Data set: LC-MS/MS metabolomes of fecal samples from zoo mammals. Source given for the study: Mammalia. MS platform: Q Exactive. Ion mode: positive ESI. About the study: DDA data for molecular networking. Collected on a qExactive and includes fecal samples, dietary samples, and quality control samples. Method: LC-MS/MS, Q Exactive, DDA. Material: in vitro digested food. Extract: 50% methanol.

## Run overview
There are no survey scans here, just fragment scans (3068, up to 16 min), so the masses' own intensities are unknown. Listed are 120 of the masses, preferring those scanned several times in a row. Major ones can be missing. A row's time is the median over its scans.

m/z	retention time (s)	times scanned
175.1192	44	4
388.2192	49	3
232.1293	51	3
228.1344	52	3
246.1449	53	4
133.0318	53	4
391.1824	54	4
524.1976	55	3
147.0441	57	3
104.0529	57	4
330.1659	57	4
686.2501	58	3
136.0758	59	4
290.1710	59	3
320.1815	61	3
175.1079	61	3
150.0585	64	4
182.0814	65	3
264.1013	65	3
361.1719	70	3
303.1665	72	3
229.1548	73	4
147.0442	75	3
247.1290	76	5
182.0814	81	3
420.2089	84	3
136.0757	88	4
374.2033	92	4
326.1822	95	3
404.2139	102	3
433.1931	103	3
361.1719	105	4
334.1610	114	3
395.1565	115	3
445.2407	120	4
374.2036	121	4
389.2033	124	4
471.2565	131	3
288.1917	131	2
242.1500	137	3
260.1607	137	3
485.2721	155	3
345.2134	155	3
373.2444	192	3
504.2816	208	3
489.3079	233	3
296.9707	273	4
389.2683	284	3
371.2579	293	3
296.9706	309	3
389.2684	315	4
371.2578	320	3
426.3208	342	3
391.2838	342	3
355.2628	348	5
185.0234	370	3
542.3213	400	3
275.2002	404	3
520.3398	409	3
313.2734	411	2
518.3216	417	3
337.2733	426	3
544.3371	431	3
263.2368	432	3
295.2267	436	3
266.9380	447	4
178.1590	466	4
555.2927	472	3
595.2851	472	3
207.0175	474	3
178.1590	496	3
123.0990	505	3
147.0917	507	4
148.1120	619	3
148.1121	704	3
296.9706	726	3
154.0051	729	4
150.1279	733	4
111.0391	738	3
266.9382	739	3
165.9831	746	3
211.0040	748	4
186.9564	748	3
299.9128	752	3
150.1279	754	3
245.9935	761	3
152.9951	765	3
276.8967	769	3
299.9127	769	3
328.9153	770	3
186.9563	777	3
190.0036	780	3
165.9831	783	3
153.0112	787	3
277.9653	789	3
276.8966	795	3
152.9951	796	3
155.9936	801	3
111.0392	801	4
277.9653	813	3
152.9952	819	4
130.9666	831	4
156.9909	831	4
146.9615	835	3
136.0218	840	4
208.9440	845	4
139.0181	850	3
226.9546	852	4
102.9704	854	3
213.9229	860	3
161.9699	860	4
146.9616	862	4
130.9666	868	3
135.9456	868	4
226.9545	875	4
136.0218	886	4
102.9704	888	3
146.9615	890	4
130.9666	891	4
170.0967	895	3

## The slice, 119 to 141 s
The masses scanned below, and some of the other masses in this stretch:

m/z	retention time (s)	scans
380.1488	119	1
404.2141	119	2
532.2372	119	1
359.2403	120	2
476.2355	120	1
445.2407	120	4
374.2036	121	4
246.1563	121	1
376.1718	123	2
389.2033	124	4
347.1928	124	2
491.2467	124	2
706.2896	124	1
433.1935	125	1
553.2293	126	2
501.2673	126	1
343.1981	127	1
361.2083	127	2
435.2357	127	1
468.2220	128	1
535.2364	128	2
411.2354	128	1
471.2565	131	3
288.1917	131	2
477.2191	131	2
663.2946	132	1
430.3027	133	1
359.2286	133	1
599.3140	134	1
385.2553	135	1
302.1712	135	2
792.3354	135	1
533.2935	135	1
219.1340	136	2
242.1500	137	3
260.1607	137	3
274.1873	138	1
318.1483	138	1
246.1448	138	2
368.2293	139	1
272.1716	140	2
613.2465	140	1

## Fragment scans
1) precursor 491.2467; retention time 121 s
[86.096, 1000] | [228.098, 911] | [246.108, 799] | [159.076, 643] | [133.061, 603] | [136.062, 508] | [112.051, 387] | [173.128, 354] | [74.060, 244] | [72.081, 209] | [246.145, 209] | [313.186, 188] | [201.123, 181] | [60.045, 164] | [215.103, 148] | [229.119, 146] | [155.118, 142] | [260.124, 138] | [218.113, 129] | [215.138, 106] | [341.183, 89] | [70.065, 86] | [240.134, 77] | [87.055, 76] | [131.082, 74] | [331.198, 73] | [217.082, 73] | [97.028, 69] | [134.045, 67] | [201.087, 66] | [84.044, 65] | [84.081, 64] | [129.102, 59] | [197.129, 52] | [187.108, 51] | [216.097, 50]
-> C19H35N6O9+; most likely C19H34N6O9 as [M+H]+. No structure assigned. (p = 0.97)

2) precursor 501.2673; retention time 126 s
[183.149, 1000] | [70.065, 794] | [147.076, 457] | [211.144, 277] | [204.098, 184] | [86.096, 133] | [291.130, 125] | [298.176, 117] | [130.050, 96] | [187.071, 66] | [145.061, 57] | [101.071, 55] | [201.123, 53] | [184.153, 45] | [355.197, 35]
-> Tentative composition C21H37N6O8+. (p = 0.58).
Candidates for C21H36N6O8 [M+H]+, with the chance of each:
- CC(C)CC(NC(=O)C1CCCN1)C(=O)NC(CO)C(=O)NC(CCC(N)=O)C(=O)NCC(=O)O (in silico), p=0.13
- something else, p=0.87

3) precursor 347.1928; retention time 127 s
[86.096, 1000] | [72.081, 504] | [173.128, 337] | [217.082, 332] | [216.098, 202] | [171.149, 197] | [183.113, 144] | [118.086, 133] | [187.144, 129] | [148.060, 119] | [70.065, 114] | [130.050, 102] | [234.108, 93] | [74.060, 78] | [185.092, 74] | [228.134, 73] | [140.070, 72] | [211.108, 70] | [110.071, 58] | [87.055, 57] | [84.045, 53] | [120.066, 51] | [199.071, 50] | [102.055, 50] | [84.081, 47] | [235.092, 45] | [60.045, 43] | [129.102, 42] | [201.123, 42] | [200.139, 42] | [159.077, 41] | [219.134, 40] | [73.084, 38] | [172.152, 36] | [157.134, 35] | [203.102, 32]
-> C14H27N4O6+; most likely C14H26N4O6 as [M+H]+. No structure assigned. (p = 0.96)

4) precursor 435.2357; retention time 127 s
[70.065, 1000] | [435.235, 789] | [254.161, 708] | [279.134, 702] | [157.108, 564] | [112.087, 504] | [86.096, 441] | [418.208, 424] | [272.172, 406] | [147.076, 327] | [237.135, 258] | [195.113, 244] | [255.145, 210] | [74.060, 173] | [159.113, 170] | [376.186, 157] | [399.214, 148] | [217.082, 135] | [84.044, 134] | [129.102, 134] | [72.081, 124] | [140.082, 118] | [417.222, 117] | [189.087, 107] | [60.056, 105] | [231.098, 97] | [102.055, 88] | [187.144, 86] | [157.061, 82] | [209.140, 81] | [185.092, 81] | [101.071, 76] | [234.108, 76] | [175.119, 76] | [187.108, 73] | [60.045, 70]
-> C20H31N6O5+; most likely C20H30N6O5 as [M+H]+. No structure assigned. (p = 0.95).
Candidates for C20H30N6O5 [M+H]+, with the chance of each:
- Arg-Pro-Tyr, NC(N)=NCCCC(N)C(=O)N1CCCC1C(=O)NC(Cc1ccc(O)cc1)C(=O)O, p=0.46
- something else, p=0.54

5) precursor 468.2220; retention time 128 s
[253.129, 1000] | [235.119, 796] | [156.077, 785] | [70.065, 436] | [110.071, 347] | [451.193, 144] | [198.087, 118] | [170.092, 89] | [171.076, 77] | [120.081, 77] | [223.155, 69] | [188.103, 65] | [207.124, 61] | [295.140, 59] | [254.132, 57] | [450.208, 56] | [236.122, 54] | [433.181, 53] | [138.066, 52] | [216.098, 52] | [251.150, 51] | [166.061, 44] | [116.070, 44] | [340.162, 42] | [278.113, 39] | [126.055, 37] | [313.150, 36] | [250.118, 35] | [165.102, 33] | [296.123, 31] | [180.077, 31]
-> Small ions: 171.076 C7H11N2O3+, 170.092 C7H12N3O2+, 156.077 C6H10N3O2+, 110.071 C5H8N3+, 70.065 C4H8N+. Often a marker: 110.071 (histidine immonium), 70.065 (proline immonium); isomers are possible.

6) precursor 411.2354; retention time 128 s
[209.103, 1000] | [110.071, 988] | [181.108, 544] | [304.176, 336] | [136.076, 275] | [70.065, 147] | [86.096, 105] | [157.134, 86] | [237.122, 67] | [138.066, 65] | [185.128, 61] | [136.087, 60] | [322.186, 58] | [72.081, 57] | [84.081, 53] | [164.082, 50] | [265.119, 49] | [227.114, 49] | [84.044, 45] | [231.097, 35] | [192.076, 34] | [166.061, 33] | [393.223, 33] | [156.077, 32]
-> C18H31N6O5+; most likely C18H30N6O5 as [M+H]+. No structure assigned. (p = 0.87). Likely class: Polypeptides.
Candidates for C18H30N6O5 [M+H]+, with the chance of each:
- CC(C)CC(NC(=O)C(Cc1cnc[nH]1)NC(=O)C(C)N)C(=O)NC(C)C(=O)O (in silico), p=0.07
- CCC(C)C(NC(=O)C(Cc1cnc[nH]1)NC(=O)C(C)N)C(=O)NC(C)C(=O)O (in silico), p=0.05
- something else, p=0.88

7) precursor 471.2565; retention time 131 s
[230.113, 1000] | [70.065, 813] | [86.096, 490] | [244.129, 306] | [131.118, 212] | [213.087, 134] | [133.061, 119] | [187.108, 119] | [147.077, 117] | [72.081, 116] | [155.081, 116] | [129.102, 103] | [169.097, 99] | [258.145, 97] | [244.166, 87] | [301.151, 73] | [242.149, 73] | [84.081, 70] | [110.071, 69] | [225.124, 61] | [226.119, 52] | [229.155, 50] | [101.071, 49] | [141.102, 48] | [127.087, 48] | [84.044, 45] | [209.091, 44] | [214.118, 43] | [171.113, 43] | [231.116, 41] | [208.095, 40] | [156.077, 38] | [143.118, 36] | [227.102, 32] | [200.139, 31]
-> C20H35N6O7+; most likely C20H34N6O7 as [M+H]+. No structure assigned. (p = 0.92) Likely class: Polypeptides.

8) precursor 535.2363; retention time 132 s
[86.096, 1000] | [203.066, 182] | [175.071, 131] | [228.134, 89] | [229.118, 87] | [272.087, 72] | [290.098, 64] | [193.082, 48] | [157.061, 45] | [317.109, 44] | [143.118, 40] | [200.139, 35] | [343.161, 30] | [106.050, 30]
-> C20H35N6O11+; most likely C20H34N6O11 as [M+H]+. No structure assigned. (p = 0.96) Likely class: Polypeptides.

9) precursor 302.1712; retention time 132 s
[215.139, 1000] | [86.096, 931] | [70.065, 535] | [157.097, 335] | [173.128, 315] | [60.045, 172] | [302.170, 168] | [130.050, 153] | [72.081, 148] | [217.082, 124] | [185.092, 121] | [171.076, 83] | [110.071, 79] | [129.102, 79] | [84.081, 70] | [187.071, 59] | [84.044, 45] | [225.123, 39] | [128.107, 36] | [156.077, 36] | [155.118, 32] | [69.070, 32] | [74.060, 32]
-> The ion is C13H24N3O5+. (p = 0.97)

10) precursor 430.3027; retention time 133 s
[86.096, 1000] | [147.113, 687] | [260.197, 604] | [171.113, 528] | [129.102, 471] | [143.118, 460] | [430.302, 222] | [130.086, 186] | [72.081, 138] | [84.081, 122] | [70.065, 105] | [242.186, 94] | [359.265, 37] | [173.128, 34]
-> C20H40N5O5+; most likely C20H39N5O5 as [M+H]+. No structure assigned. (p = 0.96) Likely class: Polypeptides.

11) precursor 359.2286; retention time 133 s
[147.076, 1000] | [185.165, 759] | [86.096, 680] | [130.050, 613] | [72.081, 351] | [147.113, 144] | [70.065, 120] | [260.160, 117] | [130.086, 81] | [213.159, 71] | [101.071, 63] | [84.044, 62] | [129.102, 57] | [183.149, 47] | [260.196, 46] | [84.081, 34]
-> Tentatively Leu-Val-Gln, CC(C)CC(N)C(=O)NC(C(=O)NC(CCC(N)=O)C(=O)O)C(C)C or a related isomer (C16H30N4O5, [M+H]+). (p = 0.51) Likely class: Polypeptides.

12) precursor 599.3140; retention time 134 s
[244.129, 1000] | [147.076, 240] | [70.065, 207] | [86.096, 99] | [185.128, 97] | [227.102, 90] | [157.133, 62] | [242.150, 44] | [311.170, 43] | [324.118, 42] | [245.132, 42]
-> Tentative composition C25H43N8O9+. A better scan would help confirm this. (p = 0.75)

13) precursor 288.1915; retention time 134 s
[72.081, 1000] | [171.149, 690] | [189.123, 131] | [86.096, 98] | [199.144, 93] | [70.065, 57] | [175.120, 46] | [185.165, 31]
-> C13H26N3O4+; most likely C13H25N3O4 as [M+H]+. No structure assigned. (p = 1.00). Likely class: Polypeptides.
Candidates for C13H25N3O4 [M+H]+, with the chance of each:
- Val-Val-Ala, CC(NC(=O)C(NC(=O)C(N)C(C)C)C(C)C)C(=O)O, p=0.27
- Val-Ala-Val, CC(NC(=O)C(N)C(C)C)C(=O)NC(C(=O)O)C(C)C, p=0.07
- something else, p=0.66

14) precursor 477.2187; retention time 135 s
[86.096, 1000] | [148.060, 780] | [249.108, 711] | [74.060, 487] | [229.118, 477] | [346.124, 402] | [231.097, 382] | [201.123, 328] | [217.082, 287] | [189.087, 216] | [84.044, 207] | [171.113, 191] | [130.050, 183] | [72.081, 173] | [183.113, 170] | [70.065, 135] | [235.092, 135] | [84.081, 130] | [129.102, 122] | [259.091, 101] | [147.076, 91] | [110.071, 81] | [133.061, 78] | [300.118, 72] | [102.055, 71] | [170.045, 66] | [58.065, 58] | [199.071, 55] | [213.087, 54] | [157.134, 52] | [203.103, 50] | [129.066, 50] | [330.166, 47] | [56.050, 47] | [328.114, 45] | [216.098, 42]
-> C19H33N4O10+; most likely C19H32N4O10 as [M+H]+. No structure assigned. (p = 0.99). Likely class: Polypeptides.
Candidates for C19H32N4O10 [M+H]+, with the chance of each:
- CC(C)CC(N)C(=O)NC(CC(=O)O)C(=O)NC(C(=O)NC(CCC(=O)O)C(=O)O)C(C)O (in silico), p=0.15
- something else, p=0.85

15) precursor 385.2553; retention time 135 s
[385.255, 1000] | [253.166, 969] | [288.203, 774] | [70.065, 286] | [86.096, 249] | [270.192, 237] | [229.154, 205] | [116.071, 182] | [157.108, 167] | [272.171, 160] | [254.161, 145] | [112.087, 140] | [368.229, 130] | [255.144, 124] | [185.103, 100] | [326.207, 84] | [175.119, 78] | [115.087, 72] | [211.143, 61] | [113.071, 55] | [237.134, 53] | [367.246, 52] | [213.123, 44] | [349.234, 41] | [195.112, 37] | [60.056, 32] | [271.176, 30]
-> C17H33N6O4+; most likely C17H32N6O4 as [M+H]+. No structure assigned. (p = 0.98)

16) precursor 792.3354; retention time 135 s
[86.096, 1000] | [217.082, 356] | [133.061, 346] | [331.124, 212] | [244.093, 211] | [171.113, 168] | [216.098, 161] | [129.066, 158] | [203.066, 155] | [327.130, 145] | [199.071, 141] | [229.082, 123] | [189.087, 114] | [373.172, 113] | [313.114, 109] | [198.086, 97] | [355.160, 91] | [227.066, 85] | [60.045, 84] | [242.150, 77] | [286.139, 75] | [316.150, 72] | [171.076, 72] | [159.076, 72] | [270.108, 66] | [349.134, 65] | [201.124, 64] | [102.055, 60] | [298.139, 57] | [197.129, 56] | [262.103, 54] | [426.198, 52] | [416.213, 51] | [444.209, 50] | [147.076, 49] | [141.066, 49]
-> Small ions: 171.113 C8H15N2O2+, 171.076 C7H11N2O3+, 129.066 C5H9N2O2+, 86.096 C5H12N+, 60.045 C2H6NO+. Often a marker: 86.096 (leucine or isoleucine immonium); isomers are possible.

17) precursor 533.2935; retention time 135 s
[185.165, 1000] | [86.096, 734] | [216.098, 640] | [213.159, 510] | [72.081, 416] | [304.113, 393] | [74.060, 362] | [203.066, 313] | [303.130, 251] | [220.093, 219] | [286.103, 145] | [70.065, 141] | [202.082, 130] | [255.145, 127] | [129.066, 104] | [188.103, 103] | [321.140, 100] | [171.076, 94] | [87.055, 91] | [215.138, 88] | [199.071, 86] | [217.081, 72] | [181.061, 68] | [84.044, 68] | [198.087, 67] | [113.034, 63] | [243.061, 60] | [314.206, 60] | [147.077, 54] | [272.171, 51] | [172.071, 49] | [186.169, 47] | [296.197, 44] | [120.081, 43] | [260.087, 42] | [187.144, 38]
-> Small ions: 129.066 C5H9N2O2+, 86.096 C5H12N+, 74.060 C3H8NO+, 72.081 C4H10N+, 70.065 C4H8N+. Often a marker: 86.096 (leucine or isoleucine immonium); isomers are possible.

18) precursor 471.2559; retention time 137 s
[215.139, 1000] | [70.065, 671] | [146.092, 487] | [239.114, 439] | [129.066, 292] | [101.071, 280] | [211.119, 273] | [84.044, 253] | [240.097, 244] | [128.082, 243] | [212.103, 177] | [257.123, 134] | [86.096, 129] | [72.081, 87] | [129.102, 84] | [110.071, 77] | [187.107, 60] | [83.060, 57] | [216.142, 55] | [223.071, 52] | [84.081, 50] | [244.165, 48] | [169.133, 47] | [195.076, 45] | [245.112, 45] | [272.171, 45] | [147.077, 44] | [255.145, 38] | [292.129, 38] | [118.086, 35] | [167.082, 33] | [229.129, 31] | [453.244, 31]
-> C20H35N6O7+; most likely C20H34N6O7 as [M+H]+. No structure assigned. (p = 0.99).
Candidates for C20H34N6O7 [M+H]+, with the chance of each:
- CC(C)C(NC(=O)C1CCCN1C(=O)C(CCC(N)=O)NC(=O)C(N)CCC(N)=O)C(=O)O (in silico), p=0.20
- something else, p=0.80

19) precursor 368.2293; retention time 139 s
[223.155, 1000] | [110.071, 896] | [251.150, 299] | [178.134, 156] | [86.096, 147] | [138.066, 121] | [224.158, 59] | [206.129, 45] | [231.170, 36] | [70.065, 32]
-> Elutes with scan 15, and together they fit one molecule, C17H32N6O4, as [M+H]+ there and [M+H-NH3]+ here. From this scan alone: Tentatively CC(C)CC(NC(=O)C(N)Cc1cnc[nH]1)C(=O)NC(C(=O)O)C(C)C or a related isomer (C17H29N5O4, [M+H]+). (p = 0.51).
Candidates for C17H29N5O4 [M+H]+, with the chance of each:
- CC(C)CC(NC(=O)C(N)Cc1cnc[nH]1)C(=O)NC(C(=O)O)C(C)C, p=0.07
- CCC(C)C(NC(=O)C(N)Cc1cnc[nH]1)C(=O)NC(C(=O)O)C(C)C, p=0.03
- something else, p=0.90

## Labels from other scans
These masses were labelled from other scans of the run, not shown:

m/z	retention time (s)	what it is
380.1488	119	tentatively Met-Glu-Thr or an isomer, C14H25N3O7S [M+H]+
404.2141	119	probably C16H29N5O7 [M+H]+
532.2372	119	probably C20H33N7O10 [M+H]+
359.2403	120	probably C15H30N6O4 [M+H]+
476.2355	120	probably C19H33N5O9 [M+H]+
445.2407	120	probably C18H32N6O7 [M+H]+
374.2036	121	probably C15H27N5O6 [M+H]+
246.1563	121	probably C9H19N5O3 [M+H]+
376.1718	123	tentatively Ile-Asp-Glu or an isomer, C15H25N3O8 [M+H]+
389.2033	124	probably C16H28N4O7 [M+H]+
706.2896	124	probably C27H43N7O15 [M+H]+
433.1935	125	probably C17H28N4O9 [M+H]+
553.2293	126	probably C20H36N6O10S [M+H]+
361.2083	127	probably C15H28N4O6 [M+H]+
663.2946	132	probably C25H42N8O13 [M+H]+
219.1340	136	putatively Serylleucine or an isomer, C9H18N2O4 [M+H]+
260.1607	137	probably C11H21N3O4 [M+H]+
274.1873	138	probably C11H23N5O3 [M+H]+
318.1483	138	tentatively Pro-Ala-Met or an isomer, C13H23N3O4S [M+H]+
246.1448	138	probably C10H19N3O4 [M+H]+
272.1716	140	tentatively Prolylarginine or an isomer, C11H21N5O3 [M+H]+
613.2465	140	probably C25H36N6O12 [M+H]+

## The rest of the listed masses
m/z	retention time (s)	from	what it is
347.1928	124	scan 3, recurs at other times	probably C14H26N4O6 [M+H]+ (perhaps background, or a peak's tail)
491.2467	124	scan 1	probably C19H34N6O9 [M+H]+
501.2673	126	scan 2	tentatively C21H37N6O8+
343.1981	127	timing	probably [M+H-H2O]+ of the molecule that gives 361.2083 (C15H28N4O6)
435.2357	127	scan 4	probably C20H30N6O5 [M+H]+
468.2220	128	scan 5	unknown
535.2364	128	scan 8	probably C20H34N6O11 [M+H]+
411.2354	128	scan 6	probably C18H30N6O5 [M+H]+
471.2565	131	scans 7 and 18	probably C20H34N6O7 [M+H]+
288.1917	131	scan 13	probably C13H25N3O4 [M+H]+
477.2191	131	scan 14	probably C19H32N4O10 [M+H]+
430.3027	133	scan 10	probably C20H39N5O5 [M+H]+
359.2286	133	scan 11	tentatively Leu-Val-Gln or an isomer, C16H30N4O5 [M+H]+
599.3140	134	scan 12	tentatively C25H43N8O9+
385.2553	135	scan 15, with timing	probably [M+NH4]+ of the molecule that gives 368.2293 (C17H29N5O4)
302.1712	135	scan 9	C13H24N3O5+
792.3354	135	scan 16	unknown
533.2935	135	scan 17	unknown
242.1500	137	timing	probably [M+H-H2O]+ of the molecule that gives 260.1607 (C11H21N3O4)
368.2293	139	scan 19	tentatively CC(C)CC(NC(=O)C(N)Cc1cnc[nH]1)C(=O)NC(C(=O)O)C(C)C or an isomer, C17H29N5O4 [M+H]+

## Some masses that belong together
- At 127 s, 2 masses probably come from one molecule, C15H28N4O6: 361.2083 [M+H]+ and 343.1981 [M+H-H2O]+.
- At 137 s, 2 masses probably come from one molecule, C11H21N3O4: 260.1607 [M+H]+ and 242.1500 [M+H-H2O]+.
- At 139 s, 2 masses probably come from one molecule, tentatively CC(C)CC(NC(=O)C(N)Cc1cnc[nH]1)C(=O)NC(C(=O)O)C(C)C or an isomer (C17H29N5O4): 368.2293 [M+H]+ and 385.2553 [M+NH4]+.